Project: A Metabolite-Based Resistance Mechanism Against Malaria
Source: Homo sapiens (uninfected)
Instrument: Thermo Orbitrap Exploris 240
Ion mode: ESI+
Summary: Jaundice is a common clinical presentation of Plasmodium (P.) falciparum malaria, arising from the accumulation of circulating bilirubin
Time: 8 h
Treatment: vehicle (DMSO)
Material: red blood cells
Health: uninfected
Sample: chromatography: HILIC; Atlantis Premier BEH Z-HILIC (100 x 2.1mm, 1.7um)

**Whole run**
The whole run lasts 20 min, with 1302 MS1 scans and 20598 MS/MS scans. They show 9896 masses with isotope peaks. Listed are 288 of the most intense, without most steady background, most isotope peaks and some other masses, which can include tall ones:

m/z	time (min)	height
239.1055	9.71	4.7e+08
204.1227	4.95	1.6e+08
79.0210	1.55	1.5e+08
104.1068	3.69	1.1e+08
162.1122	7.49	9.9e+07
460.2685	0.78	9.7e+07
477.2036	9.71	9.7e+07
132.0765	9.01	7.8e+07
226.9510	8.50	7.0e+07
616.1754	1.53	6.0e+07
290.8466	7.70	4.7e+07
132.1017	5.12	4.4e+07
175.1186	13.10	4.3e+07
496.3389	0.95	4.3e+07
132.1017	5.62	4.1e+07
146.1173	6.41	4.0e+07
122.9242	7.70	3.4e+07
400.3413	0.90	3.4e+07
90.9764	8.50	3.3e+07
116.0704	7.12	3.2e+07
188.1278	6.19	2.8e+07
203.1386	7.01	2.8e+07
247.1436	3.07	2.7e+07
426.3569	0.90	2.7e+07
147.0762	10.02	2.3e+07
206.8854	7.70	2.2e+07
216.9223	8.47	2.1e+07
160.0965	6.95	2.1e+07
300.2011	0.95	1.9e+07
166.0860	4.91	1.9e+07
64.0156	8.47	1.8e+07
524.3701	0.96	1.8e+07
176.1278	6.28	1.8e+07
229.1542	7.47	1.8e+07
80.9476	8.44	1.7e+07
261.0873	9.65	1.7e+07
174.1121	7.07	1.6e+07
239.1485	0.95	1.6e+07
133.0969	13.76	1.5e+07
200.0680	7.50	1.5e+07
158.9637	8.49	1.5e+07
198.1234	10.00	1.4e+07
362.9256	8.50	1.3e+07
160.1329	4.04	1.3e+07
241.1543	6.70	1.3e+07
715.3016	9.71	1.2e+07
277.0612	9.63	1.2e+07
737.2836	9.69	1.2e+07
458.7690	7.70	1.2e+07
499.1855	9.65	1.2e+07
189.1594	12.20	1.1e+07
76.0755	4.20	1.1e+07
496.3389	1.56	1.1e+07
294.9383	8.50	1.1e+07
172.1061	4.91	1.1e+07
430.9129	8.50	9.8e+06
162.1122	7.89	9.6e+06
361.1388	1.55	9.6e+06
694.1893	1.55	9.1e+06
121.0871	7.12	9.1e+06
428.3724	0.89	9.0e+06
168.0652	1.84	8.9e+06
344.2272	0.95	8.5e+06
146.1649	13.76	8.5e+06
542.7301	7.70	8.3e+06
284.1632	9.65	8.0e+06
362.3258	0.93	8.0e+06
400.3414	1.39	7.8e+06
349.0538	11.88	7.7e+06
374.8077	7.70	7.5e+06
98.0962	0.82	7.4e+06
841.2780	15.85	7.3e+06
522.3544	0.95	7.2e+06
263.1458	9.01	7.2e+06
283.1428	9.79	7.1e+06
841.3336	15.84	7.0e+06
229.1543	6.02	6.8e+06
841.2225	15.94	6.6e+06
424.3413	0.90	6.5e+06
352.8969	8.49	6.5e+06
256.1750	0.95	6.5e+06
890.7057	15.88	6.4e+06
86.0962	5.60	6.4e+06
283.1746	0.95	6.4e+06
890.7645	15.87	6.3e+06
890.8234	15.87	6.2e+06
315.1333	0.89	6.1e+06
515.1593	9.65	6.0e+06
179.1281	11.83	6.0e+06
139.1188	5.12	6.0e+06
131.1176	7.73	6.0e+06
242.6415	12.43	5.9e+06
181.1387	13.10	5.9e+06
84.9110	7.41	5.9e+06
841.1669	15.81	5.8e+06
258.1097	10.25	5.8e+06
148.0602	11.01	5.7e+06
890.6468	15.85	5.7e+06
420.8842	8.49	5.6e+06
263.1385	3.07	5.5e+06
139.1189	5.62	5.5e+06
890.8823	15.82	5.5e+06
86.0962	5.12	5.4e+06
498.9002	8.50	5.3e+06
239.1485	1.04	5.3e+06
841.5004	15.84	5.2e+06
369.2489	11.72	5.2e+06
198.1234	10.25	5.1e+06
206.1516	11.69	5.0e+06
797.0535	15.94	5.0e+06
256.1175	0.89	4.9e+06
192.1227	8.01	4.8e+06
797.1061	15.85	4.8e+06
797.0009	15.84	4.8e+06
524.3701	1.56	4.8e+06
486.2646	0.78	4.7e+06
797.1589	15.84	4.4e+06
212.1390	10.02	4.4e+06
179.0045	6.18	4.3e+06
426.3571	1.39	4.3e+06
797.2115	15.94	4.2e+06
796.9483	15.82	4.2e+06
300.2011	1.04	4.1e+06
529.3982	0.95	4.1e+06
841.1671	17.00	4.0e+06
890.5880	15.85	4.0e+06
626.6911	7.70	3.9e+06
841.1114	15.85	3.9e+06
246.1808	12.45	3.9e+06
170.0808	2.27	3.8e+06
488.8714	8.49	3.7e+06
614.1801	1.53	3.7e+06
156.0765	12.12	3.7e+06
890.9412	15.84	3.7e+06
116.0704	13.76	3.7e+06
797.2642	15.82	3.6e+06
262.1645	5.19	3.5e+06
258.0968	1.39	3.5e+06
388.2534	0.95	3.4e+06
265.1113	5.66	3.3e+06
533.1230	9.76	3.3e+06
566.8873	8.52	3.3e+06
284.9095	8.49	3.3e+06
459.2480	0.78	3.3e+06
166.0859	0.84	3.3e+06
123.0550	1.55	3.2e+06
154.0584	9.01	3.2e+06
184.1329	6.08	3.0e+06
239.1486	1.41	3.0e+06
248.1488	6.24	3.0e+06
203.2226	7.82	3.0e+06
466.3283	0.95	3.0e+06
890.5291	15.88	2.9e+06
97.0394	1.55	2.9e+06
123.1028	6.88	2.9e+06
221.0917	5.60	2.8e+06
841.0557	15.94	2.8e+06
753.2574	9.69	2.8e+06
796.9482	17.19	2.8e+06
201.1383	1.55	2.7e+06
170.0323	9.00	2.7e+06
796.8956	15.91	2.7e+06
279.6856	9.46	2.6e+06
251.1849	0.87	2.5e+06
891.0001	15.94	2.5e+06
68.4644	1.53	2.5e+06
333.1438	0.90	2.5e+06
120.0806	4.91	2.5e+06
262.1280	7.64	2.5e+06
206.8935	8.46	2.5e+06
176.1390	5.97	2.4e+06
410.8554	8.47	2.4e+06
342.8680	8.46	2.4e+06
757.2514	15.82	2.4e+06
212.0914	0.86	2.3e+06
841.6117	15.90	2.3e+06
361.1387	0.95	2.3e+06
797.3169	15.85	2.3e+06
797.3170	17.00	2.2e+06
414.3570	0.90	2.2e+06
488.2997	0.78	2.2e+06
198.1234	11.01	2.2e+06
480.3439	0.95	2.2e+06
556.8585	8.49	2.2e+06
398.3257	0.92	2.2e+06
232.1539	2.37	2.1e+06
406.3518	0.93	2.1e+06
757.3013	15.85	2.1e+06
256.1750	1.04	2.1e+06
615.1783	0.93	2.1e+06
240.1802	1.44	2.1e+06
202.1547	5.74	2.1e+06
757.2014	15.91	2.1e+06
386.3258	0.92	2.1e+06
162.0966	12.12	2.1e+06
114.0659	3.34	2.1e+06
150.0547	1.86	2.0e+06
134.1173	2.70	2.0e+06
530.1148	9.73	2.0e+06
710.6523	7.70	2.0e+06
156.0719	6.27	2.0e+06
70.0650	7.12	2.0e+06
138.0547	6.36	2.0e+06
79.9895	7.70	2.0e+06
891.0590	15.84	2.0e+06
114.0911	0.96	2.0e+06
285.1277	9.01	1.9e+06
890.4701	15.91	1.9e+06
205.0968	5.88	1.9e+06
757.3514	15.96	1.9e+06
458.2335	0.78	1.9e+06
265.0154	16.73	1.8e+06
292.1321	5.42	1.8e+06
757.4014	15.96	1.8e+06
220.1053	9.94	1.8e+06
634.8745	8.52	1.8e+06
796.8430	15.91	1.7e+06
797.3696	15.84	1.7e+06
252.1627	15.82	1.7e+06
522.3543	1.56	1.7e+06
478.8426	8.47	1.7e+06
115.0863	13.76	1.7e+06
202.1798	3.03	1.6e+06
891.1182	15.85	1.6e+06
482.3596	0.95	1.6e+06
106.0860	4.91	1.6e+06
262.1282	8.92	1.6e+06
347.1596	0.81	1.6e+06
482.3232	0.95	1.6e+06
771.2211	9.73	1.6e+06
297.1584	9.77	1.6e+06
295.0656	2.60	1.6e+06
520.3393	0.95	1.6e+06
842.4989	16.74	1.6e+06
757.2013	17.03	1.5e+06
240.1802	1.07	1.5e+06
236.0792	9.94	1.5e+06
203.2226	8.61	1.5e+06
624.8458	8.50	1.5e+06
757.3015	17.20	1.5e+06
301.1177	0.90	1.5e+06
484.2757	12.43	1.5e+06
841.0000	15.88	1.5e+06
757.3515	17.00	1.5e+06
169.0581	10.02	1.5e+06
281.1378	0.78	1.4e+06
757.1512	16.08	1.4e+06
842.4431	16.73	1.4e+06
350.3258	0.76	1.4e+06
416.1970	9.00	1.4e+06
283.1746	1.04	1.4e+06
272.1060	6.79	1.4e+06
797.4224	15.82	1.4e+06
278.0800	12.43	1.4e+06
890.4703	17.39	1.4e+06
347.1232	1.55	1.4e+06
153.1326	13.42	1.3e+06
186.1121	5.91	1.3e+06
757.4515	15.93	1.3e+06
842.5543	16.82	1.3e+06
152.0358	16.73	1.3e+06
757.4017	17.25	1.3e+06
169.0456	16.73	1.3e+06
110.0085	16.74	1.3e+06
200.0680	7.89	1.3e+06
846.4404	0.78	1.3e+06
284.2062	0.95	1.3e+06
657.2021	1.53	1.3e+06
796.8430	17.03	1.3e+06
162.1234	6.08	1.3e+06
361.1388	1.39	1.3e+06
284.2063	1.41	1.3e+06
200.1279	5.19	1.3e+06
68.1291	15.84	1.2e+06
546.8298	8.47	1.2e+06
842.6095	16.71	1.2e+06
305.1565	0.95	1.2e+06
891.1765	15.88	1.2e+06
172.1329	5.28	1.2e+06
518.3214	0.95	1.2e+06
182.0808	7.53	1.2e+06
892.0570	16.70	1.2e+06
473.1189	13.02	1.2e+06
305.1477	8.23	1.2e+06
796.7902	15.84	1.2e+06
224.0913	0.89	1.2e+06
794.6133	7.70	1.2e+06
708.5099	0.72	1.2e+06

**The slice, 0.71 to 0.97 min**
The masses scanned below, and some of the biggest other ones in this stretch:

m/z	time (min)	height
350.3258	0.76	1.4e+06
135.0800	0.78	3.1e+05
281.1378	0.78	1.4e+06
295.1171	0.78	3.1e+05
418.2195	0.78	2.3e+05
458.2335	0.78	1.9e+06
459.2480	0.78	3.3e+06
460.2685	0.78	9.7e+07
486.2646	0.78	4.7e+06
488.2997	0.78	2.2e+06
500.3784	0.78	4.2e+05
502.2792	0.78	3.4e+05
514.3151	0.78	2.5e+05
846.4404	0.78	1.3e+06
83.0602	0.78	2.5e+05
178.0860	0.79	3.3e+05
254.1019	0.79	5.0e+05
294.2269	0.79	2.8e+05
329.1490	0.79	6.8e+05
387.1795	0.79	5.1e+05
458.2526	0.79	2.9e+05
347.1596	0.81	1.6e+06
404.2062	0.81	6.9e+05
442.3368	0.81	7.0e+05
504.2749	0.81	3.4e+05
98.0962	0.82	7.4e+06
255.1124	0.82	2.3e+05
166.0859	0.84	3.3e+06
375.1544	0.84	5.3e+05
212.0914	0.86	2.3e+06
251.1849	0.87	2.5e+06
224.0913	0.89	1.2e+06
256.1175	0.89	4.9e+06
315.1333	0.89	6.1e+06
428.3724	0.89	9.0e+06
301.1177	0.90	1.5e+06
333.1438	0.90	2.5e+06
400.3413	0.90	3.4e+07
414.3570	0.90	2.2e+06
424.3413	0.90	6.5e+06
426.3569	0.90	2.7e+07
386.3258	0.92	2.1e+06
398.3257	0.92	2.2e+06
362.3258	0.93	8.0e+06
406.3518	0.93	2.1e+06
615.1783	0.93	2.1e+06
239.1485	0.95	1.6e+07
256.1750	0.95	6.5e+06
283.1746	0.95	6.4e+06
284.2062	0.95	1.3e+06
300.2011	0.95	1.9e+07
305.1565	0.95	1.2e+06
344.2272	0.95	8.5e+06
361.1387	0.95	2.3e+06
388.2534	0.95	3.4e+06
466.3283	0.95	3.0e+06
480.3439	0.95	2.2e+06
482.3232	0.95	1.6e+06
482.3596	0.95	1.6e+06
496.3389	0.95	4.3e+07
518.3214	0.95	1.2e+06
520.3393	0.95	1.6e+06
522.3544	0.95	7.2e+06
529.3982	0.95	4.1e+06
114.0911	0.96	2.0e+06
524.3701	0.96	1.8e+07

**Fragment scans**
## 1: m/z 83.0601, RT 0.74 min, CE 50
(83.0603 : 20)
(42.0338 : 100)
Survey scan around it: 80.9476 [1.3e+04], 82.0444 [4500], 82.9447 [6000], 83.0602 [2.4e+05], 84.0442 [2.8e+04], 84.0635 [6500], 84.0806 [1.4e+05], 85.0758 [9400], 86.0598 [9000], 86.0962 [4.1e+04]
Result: Ion formula C4H7N2+; adduct and structure open. This scan alone may not settle the call.
Annotated peaks: 83.0603 = C4H7N2+ precursor | 42.0338 = C2H4N+ (loss of C2H3N)

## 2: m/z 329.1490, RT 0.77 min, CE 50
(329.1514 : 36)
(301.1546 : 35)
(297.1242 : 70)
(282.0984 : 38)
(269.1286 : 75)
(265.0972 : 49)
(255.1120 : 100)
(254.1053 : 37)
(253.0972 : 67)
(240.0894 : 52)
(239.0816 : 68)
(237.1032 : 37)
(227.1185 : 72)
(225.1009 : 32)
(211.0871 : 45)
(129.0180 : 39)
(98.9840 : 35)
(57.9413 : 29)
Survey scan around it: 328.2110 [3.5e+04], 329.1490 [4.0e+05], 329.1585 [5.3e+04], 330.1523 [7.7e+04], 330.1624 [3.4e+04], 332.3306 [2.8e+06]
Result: Ion C18H21N2O4+, likely [M+H]+ of C18H20N2O4; structure open.
Annotated peaks: 329.1514 = C18H21N2O4+ precursor | 301.1546 = C17H21N2O3+ (loss of CO) | 269.1286 = C16H17N2O2+ (loss of C2H4O2) | 265.0972 = C16H13N2O2+ | 255.1120 = C15H15N2O2+ (loss of C3H6O2) | 254.1053 = C15H14N2O2+• | 253.0972 = C15H13N2O2+ (loss of C3H8O2) | 240.0894 = C14H12N2O2+• | 239.0816 = C14H11N2O2+ (loss of C4H10O2) | 227.1185 = C14H15N2O+ | 211.0871 = C13H11N2O+ | 129.0180 = C5H5O4+
Candidates for C18H20N2O4 [M+H]+, with the chance of each: 0.13 C=CC1=C(C)C(=O)NC1=Cc1[nH]c(C=O)c(CCC(=O)OC)c1C | 0.06 CCC1=C2CCc3c([nH]c(C=O)c3CCC(=O)OC)C=C2NC1=O | 0.05 C=CC1=C(C)C(=Cc2[nH]c(C=O)c(CCC(=O)OC)c2C)NC1=O | 0.76 not listed

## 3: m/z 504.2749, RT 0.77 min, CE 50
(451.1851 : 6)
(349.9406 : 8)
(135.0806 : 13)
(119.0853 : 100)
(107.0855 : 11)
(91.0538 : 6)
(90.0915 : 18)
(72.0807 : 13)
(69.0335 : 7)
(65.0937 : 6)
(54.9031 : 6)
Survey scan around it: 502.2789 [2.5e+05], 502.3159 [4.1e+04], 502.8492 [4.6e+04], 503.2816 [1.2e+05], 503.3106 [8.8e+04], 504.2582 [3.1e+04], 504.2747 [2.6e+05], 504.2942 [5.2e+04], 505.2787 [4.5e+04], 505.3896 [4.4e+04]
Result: Low-mass fragments fit 135.0806 C9H11O+, 119.0853 C9H11+, 107.0855 C8H11+, 91.0538 C7H7+, 90.0915 C4H12NO+, 72.0807 C4H10N+, 69.0335 C4H5O+. No confident formula. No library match.

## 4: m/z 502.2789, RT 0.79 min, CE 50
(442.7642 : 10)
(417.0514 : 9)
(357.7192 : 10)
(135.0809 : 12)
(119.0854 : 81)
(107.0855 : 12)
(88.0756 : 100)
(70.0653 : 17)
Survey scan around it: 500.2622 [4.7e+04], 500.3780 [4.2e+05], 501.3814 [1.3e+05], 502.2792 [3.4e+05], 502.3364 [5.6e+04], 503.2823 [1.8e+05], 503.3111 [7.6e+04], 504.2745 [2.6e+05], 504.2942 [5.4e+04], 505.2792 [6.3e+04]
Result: Tentative formulas, best first: C28H40NO7+, score 0.77. Under C28H40NO7+: assigned product ions: 135.0809 C9H11O+, 119.0854 C9H11+, 107.0855 C8H11+. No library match.

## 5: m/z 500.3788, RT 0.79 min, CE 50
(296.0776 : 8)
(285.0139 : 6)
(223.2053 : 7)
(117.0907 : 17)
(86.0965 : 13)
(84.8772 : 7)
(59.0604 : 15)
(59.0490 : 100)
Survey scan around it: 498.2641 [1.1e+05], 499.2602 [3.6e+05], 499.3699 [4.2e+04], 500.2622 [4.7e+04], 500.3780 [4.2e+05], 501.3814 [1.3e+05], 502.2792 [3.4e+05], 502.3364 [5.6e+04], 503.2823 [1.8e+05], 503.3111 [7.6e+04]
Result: [M+NH4]+ of C24H50O9; best candidate, uncertain: PPG (8), CC(O)COC(C)COC(C)COC(C)COC(C)COC(C)COC(C)COC(C)CO.
Annotated peaks: 223.2053 = C15H27O+ | 117.0907 = C6H13O2+ | 59.0490 = C3H7O+
Candidates for C24H50O9 [M+NH4]+, with the chance of each: 0.56 PPG (8), CC(O)COC(C)COC(C)COC(C)COC(C)COC(C)COC(C)COC(C)CO | 0.44 not listed

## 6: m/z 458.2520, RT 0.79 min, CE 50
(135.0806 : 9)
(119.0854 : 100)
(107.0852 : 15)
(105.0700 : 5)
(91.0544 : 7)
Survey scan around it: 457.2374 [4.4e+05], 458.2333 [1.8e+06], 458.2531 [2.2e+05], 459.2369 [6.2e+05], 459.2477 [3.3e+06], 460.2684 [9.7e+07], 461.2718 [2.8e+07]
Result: Low-mass fragments fit 135.0806 C9H11O+, 119.0854 C9H11+, 107.0852 C8H11+, 91.0544 C7H7+. Tentative formulas, best first: C26H36NO6+, score 0.22. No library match. The spectrum may be mixed.

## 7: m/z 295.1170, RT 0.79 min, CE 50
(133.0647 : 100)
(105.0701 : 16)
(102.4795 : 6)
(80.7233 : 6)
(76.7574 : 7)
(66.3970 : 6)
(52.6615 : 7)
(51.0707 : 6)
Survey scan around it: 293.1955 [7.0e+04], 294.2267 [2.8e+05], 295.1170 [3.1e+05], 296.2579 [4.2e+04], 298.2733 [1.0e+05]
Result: Ion C15H19O6+, likely [M+H]+ of C15H18O6; structure open.
Annotated peaks: 133.0647 = C9H9O+ | 105.0701 = C8H9+

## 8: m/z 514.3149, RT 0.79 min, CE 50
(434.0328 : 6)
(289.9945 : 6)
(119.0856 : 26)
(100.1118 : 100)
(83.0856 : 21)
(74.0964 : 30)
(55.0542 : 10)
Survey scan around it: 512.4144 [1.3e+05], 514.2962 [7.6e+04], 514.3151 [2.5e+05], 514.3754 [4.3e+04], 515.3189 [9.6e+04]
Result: Ion formula probably C30H44NO6+.
Annotated peaks: 119.0856 = C9H11+ | 100.1118 = C6H14N+ | 83.0856 = C6H11+ | 74.0964 = C4H12N+ | 55.0542 = C4H7+

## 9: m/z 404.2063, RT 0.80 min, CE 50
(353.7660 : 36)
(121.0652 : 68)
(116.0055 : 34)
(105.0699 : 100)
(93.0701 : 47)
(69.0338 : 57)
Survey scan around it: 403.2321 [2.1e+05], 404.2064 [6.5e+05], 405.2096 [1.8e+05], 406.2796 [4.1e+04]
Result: Ion C22H30NO6+, likely [M+NH4]+ of C22H26O6; structure open.
Annotated peaks: 121.0652 = C8H9O+ | 105.0699 = C8H9+ | 93.0701 = C7H9+ | 69.0338 = C4H5O+
Candidates for C22H26O6 [M+NH4]+, with the chance of each: 0.39 Cc1ccc(C2OC3COC(c4ccc(C)cc4)OC3C(C(O)CO)O2)cc1 | 0.07 Cc1ccc(C2OCC(C3OC(c4ccc(C)cc4)OC3C(O)CO)O2)cc1 | 0.05 Cc1cccc(C2OC3COC(c4cccc(C)c4)OC3C(C(O)CO)O2)c1 | 0.05 Cc1ccc(C2OCC(C(O)C(O)C3COC(c4ccc(C)cc4)O3)O2)cc1 | 0.44 not listed

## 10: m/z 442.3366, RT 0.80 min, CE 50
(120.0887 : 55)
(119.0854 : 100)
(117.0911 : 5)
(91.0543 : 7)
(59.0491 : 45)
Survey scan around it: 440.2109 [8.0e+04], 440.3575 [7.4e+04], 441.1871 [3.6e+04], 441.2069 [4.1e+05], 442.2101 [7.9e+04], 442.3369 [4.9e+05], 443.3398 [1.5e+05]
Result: [M+NH4]+ of C21H44O8; best candidate, uncertain: PPG (7), CC(O)COC(C)COC(C)COC(C)COC(C)COC(C)COC(C)CO.
Annotated peaks: 119.0854 = C9H11+ | 117.0911 = C6H13O2+ | 91.0543 = C7H7+ | 59.0491 = C3H7O+
Candidates for C21H44O8 [M+NH4]+, with the chance of each: 0.57 PPG (7), CC(O)COC(C)COC(C)COC(C)COC(C)COC(C)COC(C)CO | 0.43 not listed

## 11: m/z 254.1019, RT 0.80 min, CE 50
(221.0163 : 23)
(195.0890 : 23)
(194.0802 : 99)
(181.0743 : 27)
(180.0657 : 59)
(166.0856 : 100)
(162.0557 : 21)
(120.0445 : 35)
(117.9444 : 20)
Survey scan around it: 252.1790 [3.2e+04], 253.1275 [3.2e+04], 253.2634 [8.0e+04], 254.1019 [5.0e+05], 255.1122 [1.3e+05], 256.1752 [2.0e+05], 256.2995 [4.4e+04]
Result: Ion C12H16NO5+, likely [M+H]+ of C12H15NO5; structure open.
Annotated peaks: 195.0890 = C10H13NO3+• | 194.0802 = C10H12NO3+ (loss of C2H4O2) | 180.0657 = C9H10NO3+ (loss of C3H6O2) | 166.0856 = C9H12NO2+ (loss of C3H4O3) | 162.0557 = C9H8NO2+ (loss of C3H8O3) | 120.0445 = C7H6NO+
Candidates for C12H15NO5 [M+H]+, with the chance of each: 0.06 COC(=O)CCc1c(C=O)[nH]c(C(=O)OC)c1C | 0.06 COC(=O)CCc1c[nH]c(C=O)c1CC(=O)OC | 0.88 not listed

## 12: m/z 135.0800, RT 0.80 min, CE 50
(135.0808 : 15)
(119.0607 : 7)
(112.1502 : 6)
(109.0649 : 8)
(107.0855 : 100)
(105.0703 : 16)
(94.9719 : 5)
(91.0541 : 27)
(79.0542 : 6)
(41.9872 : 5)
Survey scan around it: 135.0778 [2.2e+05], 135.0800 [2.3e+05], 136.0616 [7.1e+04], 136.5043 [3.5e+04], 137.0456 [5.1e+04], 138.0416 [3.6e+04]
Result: Ion formula C9H11O+; adduct and structure open. Class: Benzene and substituted derivatives. May be an in-source fragment.
Annotated peaks: 135.0808 = C9H11O+ precursor | 109.0649 = C7H9O+ (loss of C2H2) | 107.0855 = C8H11+ (loss of CO) | 105.0703 = C8H9+ (loss of CH2O) | 91.0541 = C7H7+ (loss of C2H4O) | 79.0542 = C6H7+ (loss of C3H4O)

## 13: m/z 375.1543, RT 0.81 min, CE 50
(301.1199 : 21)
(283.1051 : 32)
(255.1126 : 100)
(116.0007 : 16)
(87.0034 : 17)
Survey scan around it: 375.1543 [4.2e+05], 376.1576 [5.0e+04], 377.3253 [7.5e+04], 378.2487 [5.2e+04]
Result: Ion C19H23N2O6+, likely [M+H]+ of C19H22N2O6; structure open. This scan alone may not settle the call.
Annotated peaks: 283.1051 = C13H17NO6+• | 255.1126 = C15H15N2O2+

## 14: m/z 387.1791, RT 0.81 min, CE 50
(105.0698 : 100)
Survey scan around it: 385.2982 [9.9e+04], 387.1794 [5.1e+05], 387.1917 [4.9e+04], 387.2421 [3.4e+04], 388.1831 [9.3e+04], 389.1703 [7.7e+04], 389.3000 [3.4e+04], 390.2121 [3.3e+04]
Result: Comes out with scan 9, and the two masses fit one molecule, C22H26O6, as [M+NH4]+ there and [M+H]+ here. [M+H]+ of C22H26O6; best candidate, uncertain: Cc1ccc(C2OC3COC(c4ccc(C)cc4)OC3C(C(O)CO)O2)cc1.
Annotated peaks: 105.0698 = C8H9+
Candidates for C22H26O6 [M+H]+, with the chance of each: 0.59 Cc1ccc(C2OC3COC(c4ccc(C)cc4)OC3C(C(O)CO)O2)cc1 | 0.41 not listed

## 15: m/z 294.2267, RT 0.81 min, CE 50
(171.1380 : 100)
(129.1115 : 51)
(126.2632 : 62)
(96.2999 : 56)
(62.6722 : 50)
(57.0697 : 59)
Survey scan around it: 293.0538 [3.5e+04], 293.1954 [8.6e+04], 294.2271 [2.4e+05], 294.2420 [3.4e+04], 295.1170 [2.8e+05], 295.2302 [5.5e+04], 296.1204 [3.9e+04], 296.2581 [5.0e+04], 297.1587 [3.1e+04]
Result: Ion formula probably C14H32NO5+. This scan alone may not settle the call. Some main peaks are unassigned, so the spectrum may be mixed.

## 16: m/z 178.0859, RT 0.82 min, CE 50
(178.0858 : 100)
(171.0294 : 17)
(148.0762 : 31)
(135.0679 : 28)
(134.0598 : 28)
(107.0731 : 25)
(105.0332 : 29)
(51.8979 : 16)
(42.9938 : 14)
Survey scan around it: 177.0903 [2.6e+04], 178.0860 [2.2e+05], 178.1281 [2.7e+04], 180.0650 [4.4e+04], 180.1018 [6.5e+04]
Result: Ion formula C10H12NO2+; adduct and structure open.
Annotated peaks: 178.0858 = C10H12NO2+ precursor | 148.0762 = C9H10NO+ (loss of CH2O) | 135.0679 = C8H9NO+• | 134.0598 = C8H8NO+ (loss of C2H4O) | 107.0731 = C7H9N+• | 105.0332 = C7H5O+ (loss of C3H7NO)

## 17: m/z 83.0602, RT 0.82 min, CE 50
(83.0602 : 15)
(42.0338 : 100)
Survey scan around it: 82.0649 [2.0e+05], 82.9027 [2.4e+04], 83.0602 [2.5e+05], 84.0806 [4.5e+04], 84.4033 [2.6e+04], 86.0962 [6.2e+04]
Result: Ion formula C4H7N2+; adduct and structure open. This scan alone may not settle the call.
Annotated peaks: 83.0602 = C4H7N2+ precursor | 42.0338 = C2H4N+ (loss of C2H3N)

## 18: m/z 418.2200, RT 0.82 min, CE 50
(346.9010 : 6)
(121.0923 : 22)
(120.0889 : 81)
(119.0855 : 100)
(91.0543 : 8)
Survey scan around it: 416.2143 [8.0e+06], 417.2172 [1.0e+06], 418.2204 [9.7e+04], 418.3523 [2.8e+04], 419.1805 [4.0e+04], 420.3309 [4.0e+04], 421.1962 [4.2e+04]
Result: Low-mass fragments fit 119.0855 C9H11+, 91.0543 C7H7+. No confident formula. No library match.

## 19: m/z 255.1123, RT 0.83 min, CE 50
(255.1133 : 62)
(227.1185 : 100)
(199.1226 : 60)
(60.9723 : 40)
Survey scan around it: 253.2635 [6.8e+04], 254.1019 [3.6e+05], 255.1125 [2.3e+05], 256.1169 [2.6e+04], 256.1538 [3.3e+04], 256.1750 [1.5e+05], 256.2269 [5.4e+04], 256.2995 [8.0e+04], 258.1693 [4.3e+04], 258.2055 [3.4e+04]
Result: Elutes with scan 2, whose fragments include this mass, so it may be a piece formed before the scan. Going by this scan only: Ion formula probably C15H15N2O2+. May be an in-source fragment.
Annotated peaks: 255.1133 = C15H15N2O2+ precursor | 227.1185 = C14H15N2O+ (loss of CO) | 199.1226 = C13H15N2+ (loss of C2O2)

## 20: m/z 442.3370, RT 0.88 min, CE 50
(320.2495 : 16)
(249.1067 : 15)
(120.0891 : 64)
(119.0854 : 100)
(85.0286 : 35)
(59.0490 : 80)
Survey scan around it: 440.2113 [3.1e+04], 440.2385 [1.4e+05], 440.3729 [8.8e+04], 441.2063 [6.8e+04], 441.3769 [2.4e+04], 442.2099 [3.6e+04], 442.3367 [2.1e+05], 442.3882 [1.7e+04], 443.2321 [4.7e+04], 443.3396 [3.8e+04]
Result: [M+NH4]+ of C21H44O8; best candidate, uncertain: PPG (7), CC(O)COC(C)COC(C)COC(C)COC(C)COC(C)COC(C)CO. This scan alone may not settle the call.
Annotated peaks: 119.0854 = C9H11+ | 85.0286 = C4H5O2+ | 59.0490 = C3H7O+
Candidates for C21H44O8 [M+NH4]+, with the chance of each: 0.53 PPG (7), CC(O)COC(C)COC(C)COC(C)COC(C)COC(C)COC(C)CO | 0.47 not listed

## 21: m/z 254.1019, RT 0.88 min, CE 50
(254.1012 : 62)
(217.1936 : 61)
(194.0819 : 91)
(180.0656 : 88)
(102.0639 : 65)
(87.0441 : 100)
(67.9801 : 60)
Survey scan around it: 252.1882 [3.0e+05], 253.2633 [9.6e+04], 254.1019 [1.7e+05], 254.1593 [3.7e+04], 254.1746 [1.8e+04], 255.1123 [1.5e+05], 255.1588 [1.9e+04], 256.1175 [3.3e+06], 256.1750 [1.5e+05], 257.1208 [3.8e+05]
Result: Ion formula probably C12H16NO5+.
Annotated peaks: 254.1012 = C12H16NO5+ precursor | 194.0819 = C10H12NO3+ (loss of C2H4O2) | 180.0656 = C9H10NO3+ (loss of C3H6O2) | 87.0441 = C4H7O2+

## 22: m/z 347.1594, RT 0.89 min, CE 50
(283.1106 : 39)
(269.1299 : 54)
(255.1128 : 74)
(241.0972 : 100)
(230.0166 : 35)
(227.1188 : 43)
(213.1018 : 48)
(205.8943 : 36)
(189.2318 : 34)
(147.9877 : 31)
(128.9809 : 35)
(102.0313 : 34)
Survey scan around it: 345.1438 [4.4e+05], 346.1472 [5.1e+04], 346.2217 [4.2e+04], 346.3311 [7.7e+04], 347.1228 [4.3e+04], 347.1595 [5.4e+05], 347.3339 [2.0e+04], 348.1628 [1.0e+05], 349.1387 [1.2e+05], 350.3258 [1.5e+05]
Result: Ion formula probably C18H23N2O5+. This ion alone may not settle the call.
Annotated peaks: 255.1128 = C15H15N2O2+ (loss of C3H8O3) | 241.0972 = C14H13N2O2+ | 213.1018 = C13H13N2O+ | 128.9809 = C4HO5+

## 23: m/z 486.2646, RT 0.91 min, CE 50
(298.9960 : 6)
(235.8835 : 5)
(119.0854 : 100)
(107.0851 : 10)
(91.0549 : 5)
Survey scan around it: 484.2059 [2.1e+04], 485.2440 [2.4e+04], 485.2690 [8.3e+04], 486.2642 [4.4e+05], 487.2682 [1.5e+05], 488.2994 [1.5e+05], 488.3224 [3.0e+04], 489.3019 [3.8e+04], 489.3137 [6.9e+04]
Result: Low-mass fragments fit 119.0854 C9H11+, 107.0851 C8H11+. No confident formula. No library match.

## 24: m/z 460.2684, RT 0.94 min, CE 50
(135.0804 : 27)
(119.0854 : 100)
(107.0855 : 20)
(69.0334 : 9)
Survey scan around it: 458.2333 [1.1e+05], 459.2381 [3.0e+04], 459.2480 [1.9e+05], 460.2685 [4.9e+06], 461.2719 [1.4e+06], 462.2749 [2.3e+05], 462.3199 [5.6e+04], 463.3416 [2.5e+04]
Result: Ion formula probably C26H38NO6+. This scan alone may not settle the call.
Annotated peaks: 135.0804 = C9H11O+ | 119.0854 = C9H11+ | 107.0855 = C8H11+ | 69.0334 = C4H5O+

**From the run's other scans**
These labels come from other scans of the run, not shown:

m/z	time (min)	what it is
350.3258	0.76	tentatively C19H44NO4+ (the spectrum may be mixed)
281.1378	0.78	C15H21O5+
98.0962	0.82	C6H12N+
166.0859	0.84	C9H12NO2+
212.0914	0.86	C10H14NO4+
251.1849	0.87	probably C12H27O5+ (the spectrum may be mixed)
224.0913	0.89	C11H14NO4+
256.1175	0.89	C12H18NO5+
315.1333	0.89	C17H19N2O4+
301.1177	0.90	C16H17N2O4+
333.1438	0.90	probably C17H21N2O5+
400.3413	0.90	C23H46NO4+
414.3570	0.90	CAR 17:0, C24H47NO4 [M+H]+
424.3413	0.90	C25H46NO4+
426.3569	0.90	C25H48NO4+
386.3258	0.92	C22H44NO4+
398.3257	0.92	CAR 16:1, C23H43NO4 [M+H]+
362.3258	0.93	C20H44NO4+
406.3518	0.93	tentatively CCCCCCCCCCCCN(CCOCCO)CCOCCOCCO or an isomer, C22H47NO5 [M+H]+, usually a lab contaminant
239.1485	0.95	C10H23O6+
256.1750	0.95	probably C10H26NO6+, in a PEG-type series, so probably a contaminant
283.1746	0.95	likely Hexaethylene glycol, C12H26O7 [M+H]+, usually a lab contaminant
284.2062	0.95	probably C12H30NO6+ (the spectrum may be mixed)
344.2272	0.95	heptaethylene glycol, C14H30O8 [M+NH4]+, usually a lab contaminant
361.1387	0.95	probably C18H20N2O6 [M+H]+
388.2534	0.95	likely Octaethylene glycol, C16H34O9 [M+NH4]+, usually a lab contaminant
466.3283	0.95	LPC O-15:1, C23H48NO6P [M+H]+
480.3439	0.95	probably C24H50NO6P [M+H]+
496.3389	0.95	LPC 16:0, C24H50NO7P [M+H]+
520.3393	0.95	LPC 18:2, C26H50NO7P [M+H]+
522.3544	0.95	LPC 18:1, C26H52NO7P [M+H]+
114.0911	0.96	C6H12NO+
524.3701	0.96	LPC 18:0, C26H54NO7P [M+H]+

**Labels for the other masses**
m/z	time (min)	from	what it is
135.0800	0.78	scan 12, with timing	C9H11O+, probably an in-source fragment of the molecule that gives 460.2685 (tentatively C26H38NO6+)
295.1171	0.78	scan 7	probably C15H18O6 [M+H]+
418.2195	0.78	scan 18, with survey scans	probably an isotope peak of 415.2108
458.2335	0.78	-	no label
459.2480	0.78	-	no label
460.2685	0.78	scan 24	tentatively C26H38NO6+
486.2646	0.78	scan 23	no label
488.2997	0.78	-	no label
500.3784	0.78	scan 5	tentatively PPG (8), C24H50O9 [M+NH4]+, usually a lab contaminant
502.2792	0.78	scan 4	no label
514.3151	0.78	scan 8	tentatively C30H44NO6+
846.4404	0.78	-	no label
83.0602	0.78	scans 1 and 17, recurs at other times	probably C4H7N2+ (perhaps background, or a peak's tail)
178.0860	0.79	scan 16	C10H12NO2+
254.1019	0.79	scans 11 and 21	probably C12H15NO5 [M+H]+
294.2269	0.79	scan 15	tentatively C14H32NO5+ (the spectrum may be mixed)
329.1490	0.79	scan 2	probably C18H20N2O4 [M+H]+
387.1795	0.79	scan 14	tentatively Cc1ccc(C2OC3COC(c4ccc(C)cc4)OC3C(C(O)CO)O2)cc1, C22H26O6 [M+H]+
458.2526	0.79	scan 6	no label
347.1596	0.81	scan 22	tentatively C18H23N2O5+
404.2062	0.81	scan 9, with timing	probably [M+NH4]+ of the molecule that gives 387.1795 (C22H26O6)
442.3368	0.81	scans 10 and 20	tentatively PPG (7), C21H44O8 [M+NH4]+, usually a lab contaminant
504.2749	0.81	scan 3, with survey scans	probably an isotope peak of 502.2792
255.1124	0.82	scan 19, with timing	C15H15N2O2+, probably an in-source fragment of the molecule that gives 375.1544 (C19H22N2O6)
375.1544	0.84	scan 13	probably C19H22N2O6 [M+H]+
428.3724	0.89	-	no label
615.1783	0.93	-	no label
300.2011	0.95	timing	probably [M+NH4]+ of the molecule that gives 283.1746 (likely Hexaethylene glycol), usually a lab contaminant
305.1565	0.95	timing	probably [M+Na]+ of the molecule that gives 283.1746 (likely Hexaethylene glycol), usually a lab contaminant
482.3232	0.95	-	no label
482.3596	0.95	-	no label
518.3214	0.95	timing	probably [M+Na]+ of the molecule that gives 496.3389 (LPC 16:0)
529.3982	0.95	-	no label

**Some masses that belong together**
- At 0.79 min, 2 masses probably come from one molecule, tentatively Cc1ccc(C2OC3COC(c4ccc(C)cc4)OC3C(C(O)CO)O2)cc1 (C22H26O6): 387.1795 [M+H]+ and 404.2062 [M+NH4]+.
- At 0.84 min, 2 masses probably come from one molecule, C19H22N2O6: 375.1544 [M+H]+ and 255.1124 fragment.
- At 0.95 min, 2 masses probably come from one molecule, LPC 16:0 (C24H50NO7P): 496.3389 [M+H]+ and 518.3214 [M+Na]+.
- At 0.95 min, 3 masses probably come from one molecule, likely Hexaethylene glycol (C12H26O7), usually a lab contaminant: 283.1746 [M+H]+, 305.1565 [M+Na]+ and 300.2011 [M+NH4]+.